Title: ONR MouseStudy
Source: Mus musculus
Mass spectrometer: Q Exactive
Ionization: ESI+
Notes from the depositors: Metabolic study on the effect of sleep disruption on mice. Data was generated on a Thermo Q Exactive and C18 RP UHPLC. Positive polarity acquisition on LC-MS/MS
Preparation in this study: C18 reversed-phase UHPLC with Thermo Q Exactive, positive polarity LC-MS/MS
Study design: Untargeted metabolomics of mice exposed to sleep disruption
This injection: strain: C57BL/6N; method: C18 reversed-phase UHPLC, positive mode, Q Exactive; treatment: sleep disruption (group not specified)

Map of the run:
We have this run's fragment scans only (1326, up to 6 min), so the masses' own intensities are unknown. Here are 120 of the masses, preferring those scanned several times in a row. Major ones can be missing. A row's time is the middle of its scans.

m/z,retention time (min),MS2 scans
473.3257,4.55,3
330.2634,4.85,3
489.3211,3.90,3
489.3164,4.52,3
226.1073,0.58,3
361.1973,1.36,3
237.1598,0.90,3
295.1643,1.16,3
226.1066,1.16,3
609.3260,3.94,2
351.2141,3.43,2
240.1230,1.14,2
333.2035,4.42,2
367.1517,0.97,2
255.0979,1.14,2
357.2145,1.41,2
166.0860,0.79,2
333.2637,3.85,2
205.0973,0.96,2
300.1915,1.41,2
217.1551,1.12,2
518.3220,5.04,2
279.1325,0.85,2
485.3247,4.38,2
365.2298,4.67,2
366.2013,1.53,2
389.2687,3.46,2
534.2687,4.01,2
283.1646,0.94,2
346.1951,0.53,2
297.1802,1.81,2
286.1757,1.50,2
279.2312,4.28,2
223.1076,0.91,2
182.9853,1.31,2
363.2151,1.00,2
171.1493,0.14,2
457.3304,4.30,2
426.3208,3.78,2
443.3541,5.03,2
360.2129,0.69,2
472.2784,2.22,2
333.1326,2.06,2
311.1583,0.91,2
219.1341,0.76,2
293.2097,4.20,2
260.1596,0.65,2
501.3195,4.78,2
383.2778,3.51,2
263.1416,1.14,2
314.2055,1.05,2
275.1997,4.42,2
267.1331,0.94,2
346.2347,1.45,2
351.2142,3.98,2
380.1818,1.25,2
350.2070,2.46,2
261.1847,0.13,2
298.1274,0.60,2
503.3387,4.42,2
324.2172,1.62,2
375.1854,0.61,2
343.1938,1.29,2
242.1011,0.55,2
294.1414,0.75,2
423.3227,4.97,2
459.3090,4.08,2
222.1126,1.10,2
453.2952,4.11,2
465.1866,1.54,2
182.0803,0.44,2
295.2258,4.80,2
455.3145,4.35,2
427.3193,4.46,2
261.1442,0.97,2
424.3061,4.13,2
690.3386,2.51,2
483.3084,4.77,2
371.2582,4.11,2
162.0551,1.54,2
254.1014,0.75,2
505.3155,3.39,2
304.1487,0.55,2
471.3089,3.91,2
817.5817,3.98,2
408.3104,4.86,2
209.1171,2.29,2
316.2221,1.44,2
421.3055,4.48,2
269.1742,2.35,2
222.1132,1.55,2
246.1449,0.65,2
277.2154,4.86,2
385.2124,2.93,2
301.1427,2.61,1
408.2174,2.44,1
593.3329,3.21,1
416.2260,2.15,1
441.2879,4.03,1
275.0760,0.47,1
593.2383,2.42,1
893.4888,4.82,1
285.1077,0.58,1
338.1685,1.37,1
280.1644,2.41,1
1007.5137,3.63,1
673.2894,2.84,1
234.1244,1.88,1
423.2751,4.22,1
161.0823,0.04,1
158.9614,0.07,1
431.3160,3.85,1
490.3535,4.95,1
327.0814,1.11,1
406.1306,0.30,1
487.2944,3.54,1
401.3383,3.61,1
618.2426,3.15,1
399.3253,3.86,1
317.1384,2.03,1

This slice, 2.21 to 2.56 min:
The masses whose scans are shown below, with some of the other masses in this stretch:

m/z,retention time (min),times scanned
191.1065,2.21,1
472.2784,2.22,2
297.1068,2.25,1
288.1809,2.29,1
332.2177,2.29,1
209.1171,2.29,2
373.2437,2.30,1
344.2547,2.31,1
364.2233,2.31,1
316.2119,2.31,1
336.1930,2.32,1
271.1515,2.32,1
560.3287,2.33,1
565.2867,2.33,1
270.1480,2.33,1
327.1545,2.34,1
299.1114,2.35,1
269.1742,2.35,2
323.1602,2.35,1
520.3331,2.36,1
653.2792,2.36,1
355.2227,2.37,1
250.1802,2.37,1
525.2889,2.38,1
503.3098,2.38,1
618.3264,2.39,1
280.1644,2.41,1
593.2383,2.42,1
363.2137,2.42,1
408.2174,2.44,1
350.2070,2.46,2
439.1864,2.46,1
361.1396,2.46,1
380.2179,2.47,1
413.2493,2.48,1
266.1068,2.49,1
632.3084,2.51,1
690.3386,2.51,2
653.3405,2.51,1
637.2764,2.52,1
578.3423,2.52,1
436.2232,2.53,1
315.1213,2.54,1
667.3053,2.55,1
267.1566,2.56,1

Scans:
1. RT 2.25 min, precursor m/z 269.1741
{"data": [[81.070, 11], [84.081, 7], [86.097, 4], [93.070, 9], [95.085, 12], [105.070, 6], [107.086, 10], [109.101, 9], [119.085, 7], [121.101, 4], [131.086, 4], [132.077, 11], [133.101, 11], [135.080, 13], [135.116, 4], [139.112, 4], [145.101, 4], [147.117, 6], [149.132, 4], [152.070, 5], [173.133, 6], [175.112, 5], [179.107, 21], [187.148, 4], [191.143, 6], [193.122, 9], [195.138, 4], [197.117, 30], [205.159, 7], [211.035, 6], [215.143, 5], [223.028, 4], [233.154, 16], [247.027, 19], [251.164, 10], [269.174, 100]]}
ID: Precursor loses H2O to 251.164, 2 H2O to 233.154, 3 H2O to 215.143, CH2O2 + H2O to 205.159. Small ions: 133.101 C10H13+, 107.086 C8H11+, 95.085 C7H11+, 93.070 C7H9+, 81.070 C6H9+.

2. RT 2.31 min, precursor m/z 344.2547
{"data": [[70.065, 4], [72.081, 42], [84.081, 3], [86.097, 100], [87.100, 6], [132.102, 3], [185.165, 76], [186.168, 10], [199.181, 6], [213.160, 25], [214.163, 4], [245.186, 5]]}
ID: Fragments: 213.160 C11H21N2O2+, 185.165 C10H21N2O+, 86.097 C5H12N+, 72.081 C4H10N+. C17H34N3O4+; most likely C17H33N3O4 as [M+H]+. No structure assigned. Estimated probability 0.99. Likely class: Polypeptides.
Candidates for C17H33N3O4 [M+H]+, with the chance of each:
  Val-Ile-Ile, CCC(C)C(NC(=O)C(NC(=O)C(N)C(C)C)C(C)CC)C(=O)O: 0.06
  Val-Ile-Leu, CCC(C)C(NC(=O)C(N)C(C)C)C(=O)NC(CC(C)C)C(=O)O: 0.04
  Val-Leu-Ile, CCC(C)C(NC(=O)C(CC(C)C)NC(=O)C(N)C(C)C)C(=O)O: 0.03
  something else: 0.87

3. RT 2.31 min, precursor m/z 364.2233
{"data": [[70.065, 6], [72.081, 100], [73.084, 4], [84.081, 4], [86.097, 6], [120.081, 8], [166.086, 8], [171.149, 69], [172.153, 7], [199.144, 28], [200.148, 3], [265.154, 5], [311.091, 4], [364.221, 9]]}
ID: Assigned ions: 199.144 C10H19N2O2+, 171.149 C9H19N2O+, 166.086 C9H12NO2+, 120.081 C8H10N+, 72.081 C4H10N+, 70.065 C4H8N+. [M+H]+ of C19H29N3O4; probably Val-Val-Phe, CC(C)C(N)C(=O)NC(C(=O)NC(Cc1ccccc1)C(=O)O)C(C)C or a near isomer. Estimated probability 0.75. Likely class: Polypeptides.

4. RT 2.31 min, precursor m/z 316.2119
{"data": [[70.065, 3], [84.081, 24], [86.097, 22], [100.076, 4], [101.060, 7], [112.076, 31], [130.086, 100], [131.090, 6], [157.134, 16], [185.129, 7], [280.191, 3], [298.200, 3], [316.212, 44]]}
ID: Fragment formulas: 130.086 C6H12NO2+, 112.076 C6H10NO+. Tentative composition C16H30NO5+. Estimated probability 0.82.

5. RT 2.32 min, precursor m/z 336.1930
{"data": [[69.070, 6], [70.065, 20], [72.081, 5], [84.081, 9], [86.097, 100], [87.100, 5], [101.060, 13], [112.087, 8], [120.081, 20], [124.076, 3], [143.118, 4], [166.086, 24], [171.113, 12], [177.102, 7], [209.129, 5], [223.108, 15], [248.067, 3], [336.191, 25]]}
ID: Fragments: 166.086 C9H12NO2+, 120.081 C8H10N+, 86.097 C5H12N+. [M+H]+ of C17H25N3O4; a weak lead is Ile-Gly-Phe, CCC(C)C(N)C(=O)NCC(=O)NC(Cc1ccccc1)C(=O)O or something close to it. Estimated probability 0.59. Likely class: Polypeptides.

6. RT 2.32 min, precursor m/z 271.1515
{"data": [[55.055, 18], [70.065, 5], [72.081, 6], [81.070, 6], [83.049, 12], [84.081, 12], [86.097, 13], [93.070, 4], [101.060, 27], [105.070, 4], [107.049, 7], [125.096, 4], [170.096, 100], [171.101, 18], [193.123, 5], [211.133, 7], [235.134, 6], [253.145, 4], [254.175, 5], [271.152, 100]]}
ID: Tentative composition C17H20NO2+. The selected precursor is its M+1 isotope peak. Estimated probability 0.70.

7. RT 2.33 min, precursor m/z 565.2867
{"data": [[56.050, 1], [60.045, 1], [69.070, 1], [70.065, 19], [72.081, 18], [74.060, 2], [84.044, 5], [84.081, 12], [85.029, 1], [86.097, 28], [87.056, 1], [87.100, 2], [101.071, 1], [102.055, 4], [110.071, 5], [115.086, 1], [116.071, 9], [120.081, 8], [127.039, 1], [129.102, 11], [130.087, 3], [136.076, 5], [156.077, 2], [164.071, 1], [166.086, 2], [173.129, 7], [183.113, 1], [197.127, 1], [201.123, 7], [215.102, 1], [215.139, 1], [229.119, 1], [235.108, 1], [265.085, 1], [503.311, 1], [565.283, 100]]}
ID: Small ions: 116.071 C5H10NO2+, 86.097 C5H12N+, 84.081 C5H10N+, 72.081 C4H10N+, 70.065 C4H8N+. Often a marker: 86.097 (leucine or isoleucine immonium), 84.081 (lysine or pipecolate immonium), 70.065 (proline immonium); isomers are possible.

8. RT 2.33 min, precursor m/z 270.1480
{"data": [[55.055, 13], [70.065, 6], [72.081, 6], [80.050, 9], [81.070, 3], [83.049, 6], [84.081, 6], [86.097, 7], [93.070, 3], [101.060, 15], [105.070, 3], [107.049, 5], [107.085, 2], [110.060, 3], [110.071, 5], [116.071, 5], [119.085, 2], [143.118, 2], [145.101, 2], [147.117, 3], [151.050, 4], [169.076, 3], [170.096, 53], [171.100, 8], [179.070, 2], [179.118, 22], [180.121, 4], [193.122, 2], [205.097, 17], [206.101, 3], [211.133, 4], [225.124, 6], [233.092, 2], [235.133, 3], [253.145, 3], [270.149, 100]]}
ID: Tentative composition C17H20NO2+. A better scan would help confirm this. Estimated probability 0.73.

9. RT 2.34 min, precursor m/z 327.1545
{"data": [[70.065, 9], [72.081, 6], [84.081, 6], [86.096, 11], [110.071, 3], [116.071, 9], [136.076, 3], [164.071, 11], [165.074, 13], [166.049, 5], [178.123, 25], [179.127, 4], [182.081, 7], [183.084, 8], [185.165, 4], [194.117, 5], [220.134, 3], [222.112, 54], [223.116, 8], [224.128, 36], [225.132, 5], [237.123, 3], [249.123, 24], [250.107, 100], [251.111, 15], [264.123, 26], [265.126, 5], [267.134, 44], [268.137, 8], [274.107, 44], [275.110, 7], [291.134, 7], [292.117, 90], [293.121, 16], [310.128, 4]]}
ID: Fragment formulas: 292.117 C15H18NO5+, 250.107 C13H16NO4+, 222.112 C12H16NO3+. Tentative composition C15H23N2O6+. Estimated probability 0.52.

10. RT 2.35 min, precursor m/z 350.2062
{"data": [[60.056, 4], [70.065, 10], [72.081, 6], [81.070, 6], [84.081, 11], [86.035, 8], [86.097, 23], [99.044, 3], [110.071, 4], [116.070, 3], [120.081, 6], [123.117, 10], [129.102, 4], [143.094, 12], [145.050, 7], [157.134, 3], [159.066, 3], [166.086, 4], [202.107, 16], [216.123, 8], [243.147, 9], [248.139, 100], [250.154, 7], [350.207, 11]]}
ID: Peaks explained: 248.139 C13H18N3O2+, 202.107 C9H16NO4+, 86.097 C5H12N+, 84.081 C5H10N+. C18H28N3O4+; most likely C18H27N3O4 as [M+H]+. No structure assigned. Estimated probability 0.95. Likely class: Polypeptides.
Candidates for C18H27N3O4 [M+H]+, with the chance of each:
  Leu-Ala-Phe, CC(C)CC(N)C(=O)NC(C)C(=O)NC(Cc1ccccc1)C(=O)O: 0.11
  Ile-Ala-Phe, CCC(C)C(N)C(=O)NC(C)C(=O)NC(Cc1ccccc1)C(=O)O: 0.08
  Ala-Ile-Phe, CCC(C)C(NC(=O)C(C)N)C(=O)NC(Cc1ccccc1)C(=O)O: 0.03
  something else: 0.78

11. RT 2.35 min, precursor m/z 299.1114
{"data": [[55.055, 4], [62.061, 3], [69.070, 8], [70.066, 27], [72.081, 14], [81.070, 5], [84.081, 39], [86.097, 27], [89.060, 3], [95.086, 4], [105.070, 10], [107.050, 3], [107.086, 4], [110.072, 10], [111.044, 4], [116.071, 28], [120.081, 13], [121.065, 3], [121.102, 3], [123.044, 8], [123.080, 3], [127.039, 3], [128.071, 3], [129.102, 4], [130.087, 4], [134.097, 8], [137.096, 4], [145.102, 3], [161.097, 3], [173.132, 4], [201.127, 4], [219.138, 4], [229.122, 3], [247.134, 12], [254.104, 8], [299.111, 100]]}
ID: Small ions: 116.071 C5H10NO2+, 86.097 C5H12N+, 84.081 C5H10N+, 72.081 C4H10N+, 70.066 C4H8N+. Often a marker: 86.097 (leucine or isoleucine immonium), 84.081 (lysine or pipecolate immonium), 70.066 (proline immonium); isomers are possible.

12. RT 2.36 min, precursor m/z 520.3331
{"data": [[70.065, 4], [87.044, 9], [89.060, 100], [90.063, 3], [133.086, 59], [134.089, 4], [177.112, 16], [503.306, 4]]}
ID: Fragments: 177.112 C8H17O4+, 133.086 C6H13O3+, 89.060 C4H9O2+, 87.044 C4H7O2+. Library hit: undecaethylene glycol; C22H46O12; [M+NH4]+; OCCOCCOCCOCCOCCOCCOCCOCCOCCOCCOCCO. Compound class: Organooxygen compounds.

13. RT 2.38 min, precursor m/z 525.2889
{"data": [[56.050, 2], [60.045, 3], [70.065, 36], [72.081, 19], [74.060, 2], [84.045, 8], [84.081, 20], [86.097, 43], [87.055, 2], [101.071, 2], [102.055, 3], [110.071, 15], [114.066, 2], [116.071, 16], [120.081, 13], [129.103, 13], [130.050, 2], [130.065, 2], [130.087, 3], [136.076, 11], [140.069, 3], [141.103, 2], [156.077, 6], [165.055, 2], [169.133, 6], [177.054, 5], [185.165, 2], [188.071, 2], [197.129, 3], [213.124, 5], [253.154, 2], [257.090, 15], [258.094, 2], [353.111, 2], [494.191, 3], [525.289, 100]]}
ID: Elutes with scan 12, and together they fit one molecule, C22H46O12, as [M+NH4]+ there and [M+Na]+ here. From this scan alone: Small ions: 116.071 C5H10NO2+, 86.097 C5H12N+, 84.081 C5H10N+, 72.081 C4H10N+, 70.065 C4H8N+. Often a marker: 86.097 (leucine or isoleucine immonium), 84.081 (lysine or pipecolate immonium), 70.065 (proline immonium); isomers are possible.

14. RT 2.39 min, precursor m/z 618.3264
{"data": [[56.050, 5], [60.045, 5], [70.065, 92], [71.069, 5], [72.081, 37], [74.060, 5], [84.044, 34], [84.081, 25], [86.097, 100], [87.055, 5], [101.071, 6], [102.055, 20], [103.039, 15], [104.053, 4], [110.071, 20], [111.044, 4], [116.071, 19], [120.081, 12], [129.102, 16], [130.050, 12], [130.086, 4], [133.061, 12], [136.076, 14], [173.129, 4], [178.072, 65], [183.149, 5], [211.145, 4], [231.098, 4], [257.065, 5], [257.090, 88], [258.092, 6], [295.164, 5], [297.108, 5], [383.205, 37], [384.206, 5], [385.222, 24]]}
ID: Small ions: 86.097 C5H12N+, 84.081 C5H10N+, 84.044 C4H6NO+, 72.081 C4H10N+, 70.065 C4H8N+. Often a marker: 86.097 (leucine or isoleucine immonium), 84.081 (lysine or pipecolate immonium), 84.044 (glutamate or glutamine fragment); isomers are possible.

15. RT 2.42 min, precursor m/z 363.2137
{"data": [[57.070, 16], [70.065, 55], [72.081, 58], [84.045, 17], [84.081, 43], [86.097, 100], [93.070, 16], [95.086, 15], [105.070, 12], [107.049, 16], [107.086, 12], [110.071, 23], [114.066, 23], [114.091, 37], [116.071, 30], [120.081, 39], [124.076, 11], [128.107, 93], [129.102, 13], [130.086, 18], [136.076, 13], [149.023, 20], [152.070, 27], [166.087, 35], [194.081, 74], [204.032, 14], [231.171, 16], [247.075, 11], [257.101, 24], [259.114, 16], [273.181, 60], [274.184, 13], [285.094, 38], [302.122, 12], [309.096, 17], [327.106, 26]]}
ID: Tentative composition C16H31N2O7+. A better scan would help confirm this. Estimated probability 0.71.

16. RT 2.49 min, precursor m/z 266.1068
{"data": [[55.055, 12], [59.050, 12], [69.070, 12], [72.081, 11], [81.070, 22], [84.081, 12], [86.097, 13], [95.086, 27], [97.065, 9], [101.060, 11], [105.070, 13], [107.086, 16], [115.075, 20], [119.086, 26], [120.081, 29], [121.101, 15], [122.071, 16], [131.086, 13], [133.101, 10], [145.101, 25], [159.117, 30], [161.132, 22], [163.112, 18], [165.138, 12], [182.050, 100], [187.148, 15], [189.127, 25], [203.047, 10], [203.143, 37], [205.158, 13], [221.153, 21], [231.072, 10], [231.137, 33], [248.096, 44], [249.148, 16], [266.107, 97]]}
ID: Peaks explained: 248.096 C11H14N5S+, 182.050 C6H8N5S+. [M+H]+ of C11H15N5OS; best candidate, uncertain: CSc1nc(NCC=C(C)CO)c2[nH]cnc2n1. Estimated probability 0.68.
Candidates for C11H15N5OS [M+H]+, with the chance of each:
  CSc1nc(NCC=C(C)CO)c2[nH]cnc2n1: 0.68
  something else: 0.32

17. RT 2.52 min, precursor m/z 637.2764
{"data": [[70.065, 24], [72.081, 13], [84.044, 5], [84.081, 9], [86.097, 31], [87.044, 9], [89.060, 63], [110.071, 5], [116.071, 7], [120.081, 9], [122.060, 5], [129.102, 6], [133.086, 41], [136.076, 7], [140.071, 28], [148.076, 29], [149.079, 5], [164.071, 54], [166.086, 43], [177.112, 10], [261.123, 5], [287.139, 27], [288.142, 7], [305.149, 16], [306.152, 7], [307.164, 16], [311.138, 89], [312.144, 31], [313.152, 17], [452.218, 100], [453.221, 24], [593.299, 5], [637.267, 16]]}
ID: Small ions: 120.081 C8H10N+, 89.060 C4H9O2+, 86.097 C5H12N+, 72.081 C4H10N+, 70.065 C4H8N+. Often a marker: 89.060 (polyethylene glycol unit), 86.097 (leucine or isoleucine immonium), 70.065 (proline immonium); isomers are possible.

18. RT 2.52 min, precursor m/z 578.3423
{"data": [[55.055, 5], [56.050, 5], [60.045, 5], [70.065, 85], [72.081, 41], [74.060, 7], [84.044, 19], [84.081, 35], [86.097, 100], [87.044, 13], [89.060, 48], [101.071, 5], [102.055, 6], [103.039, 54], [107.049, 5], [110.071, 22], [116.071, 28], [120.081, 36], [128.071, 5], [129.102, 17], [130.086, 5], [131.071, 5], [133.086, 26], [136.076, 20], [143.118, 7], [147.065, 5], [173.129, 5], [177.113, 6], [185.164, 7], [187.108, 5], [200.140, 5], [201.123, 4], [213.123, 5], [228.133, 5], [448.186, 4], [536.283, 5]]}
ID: Formula candidates: C30H48N3O8+, score 0.12. Small ions: 103.039 C4H7O3+, 89.060 C4H9O2+, 86.097 C5H12N+, 72.081 C4H10N+, 70.065 C4H8N+. Often a marker: 89.060 (polyethylene glycol unit), 86.097 (leucine or isoleucine immonium), 70.065 (proline immonium); isomers are possible.

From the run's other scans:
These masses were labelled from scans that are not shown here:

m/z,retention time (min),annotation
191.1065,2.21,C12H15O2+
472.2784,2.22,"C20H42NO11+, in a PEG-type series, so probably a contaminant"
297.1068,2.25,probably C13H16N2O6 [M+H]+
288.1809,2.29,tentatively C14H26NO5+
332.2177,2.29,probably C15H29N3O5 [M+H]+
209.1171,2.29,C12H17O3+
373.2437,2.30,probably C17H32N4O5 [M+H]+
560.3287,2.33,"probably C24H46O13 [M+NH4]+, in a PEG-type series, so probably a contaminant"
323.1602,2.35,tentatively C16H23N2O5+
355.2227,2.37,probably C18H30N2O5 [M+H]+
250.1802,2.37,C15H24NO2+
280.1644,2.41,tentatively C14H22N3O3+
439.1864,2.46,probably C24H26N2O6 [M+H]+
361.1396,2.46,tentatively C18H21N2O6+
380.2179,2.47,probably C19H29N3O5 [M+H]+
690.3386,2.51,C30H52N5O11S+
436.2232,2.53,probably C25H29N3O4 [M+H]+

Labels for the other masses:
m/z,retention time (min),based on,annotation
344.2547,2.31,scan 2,probably C17H33N3O4 [M+H]+
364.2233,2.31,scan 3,"likely Val-Val-Phe or an isomer, C19H29N3O4 [M+H]+"
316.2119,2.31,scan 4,tentatively C16H30NO5+
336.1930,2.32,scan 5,"tentatively Ile-Gly-Phe or an isomer, C17H25N3O4 [M+H]+"
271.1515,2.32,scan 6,perhaps an isotope peak of C17H20NO2+
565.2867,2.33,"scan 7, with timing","probably [M+Na]+ of the molecule that gives 560.3287 (C24H46O13), in a PEG-type series, so probably a contaminant"
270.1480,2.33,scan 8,tentatively C17H20NO2+
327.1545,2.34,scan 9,tentatively C15H23N2O6+
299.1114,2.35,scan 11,not assigned
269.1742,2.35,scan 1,not assigned
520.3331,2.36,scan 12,"putatively undecaethylene glycol, C22H46O12 [M+NH4]+, usually a lab contaminant"
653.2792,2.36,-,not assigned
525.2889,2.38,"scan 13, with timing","probably [M+Na]+ of the molecule that gives 520.3331 (putatively undecaethylene glycol), usually a lab contaminant"
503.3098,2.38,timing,"probably [M+H]+ of the molecule that gives 520.3331 (putatively undecaethylene glycol), usually a lab contaminant"
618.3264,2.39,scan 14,not assigned
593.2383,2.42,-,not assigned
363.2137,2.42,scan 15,tentatively C16H31N2O7+
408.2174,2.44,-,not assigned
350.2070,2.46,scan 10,probably C18H27N3O4 [M+H]+
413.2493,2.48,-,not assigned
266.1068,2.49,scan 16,"tentatively CSc1nc(NCC=C(C)CO)c2[nH]cnc2n1, C11H15N5OS [M+H]+"
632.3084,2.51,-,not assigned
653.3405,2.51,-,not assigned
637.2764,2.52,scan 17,not assigned
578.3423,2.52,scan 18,not assigned
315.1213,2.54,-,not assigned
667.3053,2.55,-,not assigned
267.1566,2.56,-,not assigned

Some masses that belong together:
- At 2.33 min, 2 masses probably come from one molecule, C24H46O13, in a PEG-type series, so probably a contaminant: 560.3287 [M+NH4]+ and 565.2867 [M+Na]+.
- At 2.36 min, 3 masses probably come from one molecule, putatively undecaethylene glycol (C22H46O12), usually a lab contaminant: 520.3331 [M+NH4]+, 503.3098 [M+H]+ and 525.2889 [M+Na]+.